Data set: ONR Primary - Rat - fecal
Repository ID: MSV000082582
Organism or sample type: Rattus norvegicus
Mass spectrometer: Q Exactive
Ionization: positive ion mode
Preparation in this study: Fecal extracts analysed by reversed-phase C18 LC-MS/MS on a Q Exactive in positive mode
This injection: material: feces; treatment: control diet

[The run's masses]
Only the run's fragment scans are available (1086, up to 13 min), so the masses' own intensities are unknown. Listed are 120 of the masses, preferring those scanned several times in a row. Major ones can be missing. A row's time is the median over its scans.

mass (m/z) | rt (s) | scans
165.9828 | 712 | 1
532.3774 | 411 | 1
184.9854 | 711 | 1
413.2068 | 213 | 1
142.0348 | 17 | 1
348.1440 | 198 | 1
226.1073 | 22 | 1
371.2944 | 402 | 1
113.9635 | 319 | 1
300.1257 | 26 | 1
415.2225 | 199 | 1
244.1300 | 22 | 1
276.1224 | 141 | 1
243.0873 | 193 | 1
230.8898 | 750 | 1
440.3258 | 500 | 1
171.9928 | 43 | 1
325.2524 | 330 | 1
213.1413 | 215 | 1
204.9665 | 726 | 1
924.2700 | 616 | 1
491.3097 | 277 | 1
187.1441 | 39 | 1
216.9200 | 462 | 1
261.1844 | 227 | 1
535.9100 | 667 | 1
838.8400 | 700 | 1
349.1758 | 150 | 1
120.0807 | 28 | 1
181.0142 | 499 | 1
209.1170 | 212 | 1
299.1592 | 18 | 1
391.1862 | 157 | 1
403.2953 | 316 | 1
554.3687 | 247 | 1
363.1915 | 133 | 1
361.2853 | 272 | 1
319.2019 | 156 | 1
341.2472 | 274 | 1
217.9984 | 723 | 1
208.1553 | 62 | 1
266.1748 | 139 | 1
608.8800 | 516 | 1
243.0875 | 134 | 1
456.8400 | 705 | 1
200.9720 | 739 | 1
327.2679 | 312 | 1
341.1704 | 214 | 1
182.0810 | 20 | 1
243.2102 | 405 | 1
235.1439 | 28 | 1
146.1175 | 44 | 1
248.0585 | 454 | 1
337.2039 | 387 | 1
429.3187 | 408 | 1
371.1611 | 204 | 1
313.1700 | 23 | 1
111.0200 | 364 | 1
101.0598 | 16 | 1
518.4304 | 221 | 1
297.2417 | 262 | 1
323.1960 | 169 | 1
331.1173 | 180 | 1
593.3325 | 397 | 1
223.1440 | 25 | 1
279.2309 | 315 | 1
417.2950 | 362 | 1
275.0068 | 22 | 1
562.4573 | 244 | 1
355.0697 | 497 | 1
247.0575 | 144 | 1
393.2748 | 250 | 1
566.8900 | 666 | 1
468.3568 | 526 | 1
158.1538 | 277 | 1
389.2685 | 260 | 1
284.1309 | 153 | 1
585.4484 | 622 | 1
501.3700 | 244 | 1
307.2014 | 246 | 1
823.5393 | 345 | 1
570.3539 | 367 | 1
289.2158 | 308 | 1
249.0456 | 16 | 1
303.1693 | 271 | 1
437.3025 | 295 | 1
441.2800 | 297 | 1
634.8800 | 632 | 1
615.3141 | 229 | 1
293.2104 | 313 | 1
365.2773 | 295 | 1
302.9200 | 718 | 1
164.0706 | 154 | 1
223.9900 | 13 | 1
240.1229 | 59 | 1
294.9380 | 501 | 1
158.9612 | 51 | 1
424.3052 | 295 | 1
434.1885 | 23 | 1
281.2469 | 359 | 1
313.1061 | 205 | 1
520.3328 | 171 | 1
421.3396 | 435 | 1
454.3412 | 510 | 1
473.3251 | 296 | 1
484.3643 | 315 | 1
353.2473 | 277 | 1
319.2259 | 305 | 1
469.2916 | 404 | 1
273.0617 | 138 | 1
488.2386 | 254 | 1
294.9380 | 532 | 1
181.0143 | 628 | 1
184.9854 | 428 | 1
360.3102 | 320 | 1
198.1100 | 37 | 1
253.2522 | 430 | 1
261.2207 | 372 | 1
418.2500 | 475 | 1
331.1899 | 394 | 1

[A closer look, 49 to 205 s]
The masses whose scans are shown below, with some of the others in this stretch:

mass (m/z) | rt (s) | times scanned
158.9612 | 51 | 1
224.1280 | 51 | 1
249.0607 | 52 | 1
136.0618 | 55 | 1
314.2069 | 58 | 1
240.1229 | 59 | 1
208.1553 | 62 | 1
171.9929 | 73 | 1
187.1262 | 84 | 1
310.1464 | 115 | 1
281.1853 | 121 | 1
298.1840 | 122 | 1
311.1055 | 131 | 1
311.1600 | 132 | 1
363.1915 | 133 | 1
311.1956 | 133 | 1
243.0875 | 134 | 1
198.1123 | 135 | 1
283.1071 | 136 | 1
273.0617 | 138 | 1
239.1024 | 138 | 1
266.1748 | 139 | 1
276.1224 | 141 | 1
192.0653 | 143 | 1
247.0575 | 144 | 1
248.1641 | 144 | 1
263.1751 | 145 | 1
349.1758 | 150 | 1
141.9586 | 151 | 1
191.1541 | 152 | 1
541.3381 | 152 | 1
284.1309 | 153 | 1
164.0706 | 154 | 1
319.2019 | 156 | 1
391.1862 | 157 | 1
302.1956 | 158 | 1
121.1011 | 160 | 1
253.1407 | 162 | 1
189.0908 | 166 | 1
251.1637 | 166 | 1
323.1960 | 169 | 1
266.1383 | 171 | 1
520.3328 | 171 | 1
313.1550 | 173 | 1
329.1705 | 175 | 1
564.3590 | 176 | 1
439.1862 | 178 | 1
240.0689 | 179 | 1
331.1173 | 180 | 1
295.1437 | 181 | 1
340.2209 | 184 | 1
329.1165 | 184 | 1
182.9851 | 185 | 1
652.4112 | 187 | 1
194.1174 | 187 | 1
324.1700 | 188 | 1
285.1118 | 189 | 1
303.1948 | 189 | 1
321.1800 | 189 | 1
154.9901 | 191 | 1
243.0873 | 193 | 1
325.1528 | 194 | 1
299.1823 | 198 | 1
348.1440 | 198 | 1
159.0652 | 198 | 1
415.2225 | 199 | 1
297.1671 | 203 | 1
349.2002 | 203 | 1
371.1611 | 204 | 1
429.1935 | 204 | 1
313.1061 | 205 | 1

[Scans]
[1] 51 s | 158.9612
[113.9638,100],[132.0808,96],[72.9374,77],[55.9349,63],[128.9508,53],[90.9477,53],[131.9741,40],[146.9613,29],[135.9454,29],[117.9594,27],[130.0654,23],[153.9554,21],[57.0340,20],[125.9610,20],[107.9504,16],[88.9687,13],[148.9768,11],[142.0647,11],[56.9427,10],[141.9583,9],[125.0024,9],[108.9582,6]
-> Reads as inorganic or metal-containing ion. (p = 0.80)

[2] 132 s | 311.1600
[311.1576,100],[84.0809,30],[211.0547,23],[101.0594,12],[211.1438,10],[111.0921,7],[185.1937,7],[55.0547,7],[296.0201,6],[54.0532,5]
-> Small ions: 111.0921 C6H11N2+, 84.0809 C5H10N+, 55.0547 C4H7+. Often a marker: 84.0809 (lysine or pipecolate immonium); isomers are possible. No confident formula. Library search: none.

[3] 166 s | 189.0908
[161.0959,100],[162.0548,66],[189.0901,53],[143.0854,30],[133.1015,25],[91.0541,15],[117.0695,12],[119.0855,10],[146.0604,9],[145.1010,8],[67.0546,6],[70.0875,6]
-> Ion formula C12H13O2+; adduct and structure open. (p = 1.00).
Chance of each structure for C12H14O3 [M+H-H2O]+:
- 7-(5-oxocyclopenten-1-yl)hept-5-ynoic acid, O=C(O)CCCC#CCC1=CCCC1=O, p=0.07
- 9-butylidene-8,10-dioxatricyclo[4.3.1.01,6]dec-4-en-7-one, CCCC=C1OC(=O)C23C=CCCC12O3, p=0.03
- none of these, p=0.90

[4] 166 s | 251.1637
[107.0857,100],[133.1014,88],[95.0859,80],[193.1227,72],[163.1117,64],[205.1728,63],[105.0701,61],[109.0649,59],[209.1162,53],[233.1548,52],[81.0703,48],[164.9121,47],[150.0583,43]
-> Ion formula C15H23O3+; adduct and structure open. (p = 0.99)

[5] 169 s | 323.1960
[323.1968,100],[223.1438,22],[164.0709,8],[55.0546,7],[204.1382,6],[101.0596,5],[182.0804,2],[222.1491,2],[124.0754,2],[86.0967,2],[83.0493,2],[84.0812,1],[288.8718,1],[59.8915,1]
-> Tentative composition C17H27N2O4+. (p = 0.67)

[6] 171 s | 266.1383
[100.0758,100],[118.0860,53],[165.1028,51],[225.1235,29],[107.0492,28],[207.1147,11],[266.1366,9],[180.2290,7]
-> Ion formula C14H20NO4+; adduct and structure open. (p = 1.00)

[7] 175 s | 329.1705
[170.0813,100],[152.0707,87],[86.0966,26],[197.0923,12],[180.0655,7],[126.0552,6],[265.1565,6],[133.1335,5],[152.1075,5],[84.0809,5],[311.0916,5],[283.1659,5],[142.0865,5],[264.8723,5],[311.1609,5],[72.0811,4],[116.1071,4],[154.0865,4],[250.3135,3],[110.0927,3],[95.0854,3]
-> Likely formula C15H24N2O6 ([M+H]+, ion C15H25N2O6+). (p = 0.86) Likely class: Carboxylic acids and derivatives.

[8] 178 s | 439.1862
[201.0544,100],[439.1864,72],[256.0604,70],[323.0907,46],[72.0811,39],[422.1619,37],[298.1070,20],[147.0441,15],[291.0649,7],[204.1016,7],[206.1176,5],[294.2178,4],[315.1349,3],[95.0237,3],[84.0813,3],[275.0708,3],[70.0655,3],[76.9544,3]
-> Precursor loses NH3 to 422.1619. Likely formula C24H26N2O6 ([M+H]+, ion C24H27N2O6+). (p = 0.86)

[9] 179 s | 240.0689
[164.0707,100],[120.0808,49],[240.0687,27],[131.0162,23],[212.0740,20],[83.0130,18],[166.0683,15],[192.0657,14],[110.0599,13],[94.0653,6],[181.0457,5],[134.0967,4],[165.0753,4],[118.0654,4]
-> Tentative composition C11H14NO3S+. (p = 0.58).
Chance of each structure for C11H13NO3S [M+H]+:
- CSCCC1C(=O)OCc2ccc(C=O)n21, p=0.10
- none of these, p=0.90

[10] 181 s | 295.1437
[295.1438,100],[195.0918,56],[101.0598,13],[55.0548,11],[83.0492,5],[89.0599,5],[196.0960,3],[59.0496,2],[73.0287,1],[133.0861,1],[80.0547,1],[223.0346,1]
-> Tentatively 5-(2-phenylbenzimidazol-1-yl)pentanoic acid, O=C(O)CCCCn1c(-c2ccccc2)nc2ccccc21 (C18H18N2O2, [M+H]+). (p = 0.62).
Chance of each structure for C18H18N2O2 [M+H]+:
- 5-(2-phenylbenzimidazol-1-yl)pentanoic acid, O=C(O)CCCCn1c(-c2ccccc2)nc2ccccc21, p=0.62
- 5-(acridin-9-ylamino)pentanoic acid, O=C(O)CCCCNc1c2ccccc2nc2ccccc12, p=0.03
- none of these, p=0.35

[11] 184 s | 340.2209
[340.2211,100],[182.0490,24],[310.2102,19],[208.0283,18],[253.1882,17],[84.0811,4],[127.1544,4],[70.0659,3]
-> Precursor loses CH2O to 310.2102. Small ions: 84.0811 C5H10N+, 70.0659 C4H8N+. Often a marker: 84.0811 (lysine or pipecolate immonium); isomers are possible. No confident formula. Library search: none.

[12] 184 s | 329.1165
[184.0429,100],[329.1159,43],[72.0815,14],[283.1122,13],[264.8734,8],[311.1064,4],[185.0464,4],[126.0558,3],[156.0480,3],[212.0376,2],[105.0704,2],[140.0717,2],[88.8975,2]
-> Precursor loses CH2O2 to 283.1122. Small ions: 72.0815 C4H10N+. Formula candidates: C14H21N2O5S+ 0.60. Top candidate: [M+H]+ of C14H20N2O5S. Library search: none.

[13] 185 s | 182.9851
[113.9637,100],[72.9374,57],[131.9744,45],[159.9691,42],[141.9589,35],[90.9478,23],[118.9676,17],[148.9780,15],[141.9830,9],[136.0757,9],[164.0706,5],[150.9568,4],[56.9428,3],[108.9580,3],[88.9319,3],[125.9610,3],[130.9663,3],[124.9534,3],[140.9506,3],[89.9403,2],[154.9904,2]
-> Reads as inorganic or metal-containing ion. (p = 0.80)

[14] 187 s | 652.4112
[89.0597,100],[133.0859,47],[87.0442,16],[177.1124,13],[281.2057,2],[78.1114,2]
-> [M+NH4]+ of C28H58O15, probably HO-PEG14-OH, OCCOCCOCCOCCOCCOCCOCCOCCOCCOCCOCCOCCOCCOCCO. (p = 0.86). Likely class: Organooxygen compounds.
Chance of each structure for C28H58O15 [M+NH4]+:
- HO-PEG14-OH, OCCOCCOCCOCCOCCOCCOCCOCCOCCOCCOCCOCCOCCOCCO, p=0.86
- none of these, p=0.14

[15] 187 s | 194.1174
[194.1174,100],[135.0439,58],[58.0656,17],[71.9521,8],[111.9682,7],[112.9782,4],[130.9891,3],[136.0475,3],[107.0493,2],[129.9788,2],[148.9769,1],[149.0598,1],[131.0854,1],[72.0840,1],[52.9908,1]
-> Precursor loses C3H9N to 135.0439. Likely formula C11H16NO2 ([M]+, ion C11H16NO2+). (p = 0.81).
Chance of each structure for C11H16NO2 [M]+:
- (4-carboxyphenyl)methyl-trimethylazanium, C[N+](C)(C)Cc1ccc(C(=O)O)cc1, p=0.48
- (3-carboxyphenyl)methyl-trimethylazanium, C[N+](C)(C)Cc1cccc(C(=O)O)c1, p=0.03
- none of these, p=0.49

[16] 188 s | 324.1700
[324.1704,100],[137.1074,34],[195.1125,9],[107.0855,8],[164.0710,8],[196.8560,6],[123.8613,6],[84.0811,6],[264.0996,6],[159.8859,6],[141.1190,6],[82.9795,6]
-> Likely formula C19H21N3O2 ([M+H]+, ion C19H22N3O2+). (p = 0.80)

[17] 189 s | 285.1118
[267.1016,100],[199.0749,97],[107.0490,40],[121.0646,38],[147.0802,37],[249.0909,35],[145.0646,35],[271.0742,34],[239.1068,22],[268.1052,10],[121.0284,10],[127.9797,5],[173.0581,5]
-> Likely formula C17H16O4 ([M+H]+, ion C17H17O4+). (p = 0.95)

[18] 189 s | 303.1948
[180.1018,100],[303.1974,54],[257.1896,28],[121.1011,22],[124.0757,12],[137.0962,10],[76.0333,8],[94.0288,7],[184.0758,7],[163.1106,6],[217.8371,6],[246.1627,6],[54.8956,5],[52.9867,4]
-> Precursor loses CH2O2 to 257.1896. Ion formula C19H27O3+; adduct and structure open. This scan alone may not settle the call.

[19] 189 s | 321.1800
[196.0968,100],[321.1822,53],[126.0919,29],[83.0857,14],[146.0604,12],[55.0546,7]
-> Tentative composition C17H25N2O4+. (p = 0.68).
Chance of each structure for C17H24N2O4 [M+H]+:
- N,1-dicyclohexyl-2,4,5-trioxopyrrolidine-3-carboxamide, O=C(NC1CCCCC1)C1C(=O)C(=O)N(C2CCCCC2)C1=O, p=0.27
- none of these, p=0.73

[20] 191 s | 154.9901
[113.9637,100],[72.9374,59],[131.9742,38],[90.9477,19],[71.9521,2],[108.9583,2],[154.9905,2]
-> Reads as inorganic or metal-containing ion. (p = 0.80)

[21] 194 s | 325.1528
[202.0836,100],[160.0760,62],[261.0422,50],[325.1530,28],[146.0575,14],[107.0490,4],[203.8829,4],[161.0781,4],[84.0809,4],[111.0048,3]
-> Tentative composition C17H22N2NaO3+. This scan alone may not settle the call. (p = 0.73)

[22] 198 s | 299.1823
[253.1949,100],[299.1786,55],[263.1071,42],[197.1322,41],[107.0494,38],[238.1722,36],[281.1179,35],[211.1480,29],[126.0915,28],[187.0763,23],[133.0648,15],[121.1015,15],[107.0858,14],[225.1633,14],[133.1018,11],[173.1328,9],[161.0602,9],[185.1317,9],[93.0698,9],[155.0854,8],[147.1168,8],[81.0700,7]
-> Small ions: 173.1328 C13H17+, 133.1018 C10H13+, 121.1015 C9H13+, 107.0858 C8H11+, 93.0698 C7H9+. No confident formula. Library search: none.

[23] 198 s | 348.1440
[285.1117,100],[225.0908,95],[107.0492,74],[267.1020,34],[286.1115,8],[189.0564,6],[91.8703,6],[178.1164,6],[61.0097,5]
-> Ion formula C18H22NO6+; adduct and structure open. (p = 0.99)

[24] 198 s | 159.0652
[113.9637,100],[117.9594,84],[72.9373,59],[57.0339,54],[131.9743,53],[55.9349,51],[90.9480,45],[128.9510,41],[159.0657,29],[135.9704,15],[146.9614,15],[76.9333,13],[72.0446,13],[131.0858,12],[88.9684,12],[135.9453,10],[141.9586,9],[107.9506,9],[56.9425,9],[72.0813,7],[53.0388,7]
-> Tentative composition C7H11O4+. This scan alone may not settle the call. Some main peaks are unassigned, so the spectrum may be mixed.

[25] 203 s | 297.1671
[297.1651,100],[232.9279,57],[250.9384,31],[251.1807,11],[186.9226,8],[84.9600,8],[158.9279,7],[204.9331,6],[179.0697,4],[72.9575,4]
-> Reads as inorganic or metal-containing ion. (p = 0.80)

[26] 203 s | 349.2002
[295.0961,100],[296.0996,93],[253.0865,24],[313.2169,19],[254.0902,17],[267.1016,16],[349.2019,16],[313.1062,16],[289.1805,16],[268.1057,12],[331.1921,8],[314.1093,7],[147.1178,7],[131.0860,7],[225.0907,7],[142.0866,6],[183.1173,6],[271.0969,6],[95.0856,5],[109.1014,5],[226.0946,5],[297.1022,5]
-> Precursor loses C2H4O2 to 289.1805. Ion formula C20H29O5+; adduct and structure open. This scan alone may not settle the call. Some main peaks are unassigned, so the spectrum may be mixed.

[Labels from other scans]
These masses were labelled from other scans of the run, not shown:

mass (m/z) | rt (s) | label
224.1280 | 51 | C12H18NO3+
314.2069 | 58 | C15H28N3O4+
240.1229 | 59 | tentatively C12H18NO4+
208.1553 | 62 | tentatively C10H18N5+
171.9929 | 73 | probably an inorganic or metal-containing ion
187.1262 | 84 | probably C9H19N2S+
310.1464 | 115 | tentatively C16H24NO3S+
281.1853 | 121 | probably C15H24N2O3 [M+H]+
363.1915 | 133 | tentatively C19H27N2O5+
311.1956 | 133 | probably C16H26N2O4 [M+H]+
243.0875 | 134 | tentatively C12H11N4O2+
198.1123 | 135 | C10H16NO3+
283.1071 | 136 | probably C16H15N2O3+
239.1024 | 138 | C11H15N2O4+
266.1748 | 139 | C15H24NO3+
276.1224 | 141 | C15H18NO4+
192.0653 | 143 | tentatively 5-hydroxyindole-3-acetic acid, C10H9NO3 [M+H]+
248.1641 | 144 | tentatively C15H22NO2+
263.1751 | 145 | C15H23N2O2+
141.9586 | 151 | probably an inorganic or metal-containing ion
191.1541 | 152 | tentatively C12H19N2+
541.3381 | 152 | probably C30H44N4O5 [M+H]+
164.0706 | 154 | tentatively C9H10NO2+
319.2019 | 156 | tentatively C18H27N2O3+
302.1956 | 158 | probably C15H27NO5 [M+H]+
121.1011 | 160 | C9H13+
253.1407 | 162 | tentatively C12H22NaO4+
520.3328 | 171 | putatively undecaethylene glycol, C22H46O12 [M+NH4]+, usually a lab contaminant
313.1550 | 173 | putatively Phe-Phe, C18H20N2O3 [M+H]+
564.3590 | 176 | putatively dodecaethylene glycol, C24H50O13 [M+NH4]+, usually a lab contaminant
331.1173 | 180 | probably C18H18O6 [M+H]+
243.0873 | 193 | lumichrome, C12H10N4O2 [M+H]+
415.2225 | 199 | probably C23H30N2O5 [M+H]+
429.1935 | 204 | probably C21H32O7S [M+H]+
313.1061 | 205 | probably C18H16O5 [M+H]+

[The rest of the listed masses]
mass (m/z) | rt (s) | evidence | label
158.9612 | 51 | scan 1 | probably an inorganic or metal-containing ion
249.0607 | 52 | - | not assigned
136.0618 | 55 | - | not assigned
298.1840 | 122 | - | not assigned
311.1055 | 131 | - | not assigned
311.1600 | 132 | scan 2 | not assigned
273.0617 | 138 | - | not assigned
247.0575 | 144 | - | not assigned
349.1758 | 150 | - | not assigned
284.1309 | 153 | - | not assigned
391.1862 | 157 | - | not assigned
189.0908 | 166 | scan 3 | C12H13O2+
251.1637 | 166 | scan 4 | C15H23O3+
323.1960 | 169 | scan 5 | tentatively C17H27N2O4+
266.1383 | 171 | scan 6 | C14H20NO4+
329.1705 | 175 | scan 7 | probably C15H24N2O6 [M+H]+
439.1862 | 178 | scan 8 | probably C24H26N2O6 [M+H]+
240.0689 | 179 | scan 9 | tentatively C11H14NO3S+
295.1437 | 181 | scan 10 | tentatively 5-(2-phenylbenzimidazol-1-yl)pentanoic acid, C18H18N2O2 [M+H]+
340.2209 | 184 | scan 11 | not assigned
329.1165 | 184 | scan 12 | not assigned
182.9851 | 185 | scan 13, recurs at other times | probably an inorganic or metal-containing ion (perhaps background, or a peak's tail)
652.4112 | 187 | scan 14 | likely HO-PEG14-OH, C28H58O15 [M+NH4]+, usually a lab contaminant
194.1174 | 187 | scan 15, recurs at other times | probably C11H16NO2 [M]+ (perhaps background, or a peak's tail)
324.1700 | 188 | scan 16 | probably C19H21N3O2 [M+H]+
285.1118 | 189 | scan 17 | probably C17H16O4 [M+H]+
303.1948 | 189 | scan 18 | probably C19H27O3+
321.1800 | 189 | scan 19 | tentatively C17H25N2O4+
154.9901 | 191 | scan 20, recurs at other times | probably an inorganic or metal-containing ion (perhaps background, or a peak's tail)
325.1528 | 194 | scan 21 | tentatively C17H22N2NaO3+
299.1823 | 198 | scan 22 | not assigned
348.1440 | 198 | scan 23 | C18H22NO6+
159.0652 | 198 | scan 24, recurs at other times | tentatively C7H11O4+ (the spectrum may be mixed) (perhaps background, or a peak's tail)
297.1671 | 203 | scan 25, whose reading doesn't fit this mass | not assigned
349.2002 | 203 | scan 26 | probably C20H29O5+ (the spectrum may be mixed)
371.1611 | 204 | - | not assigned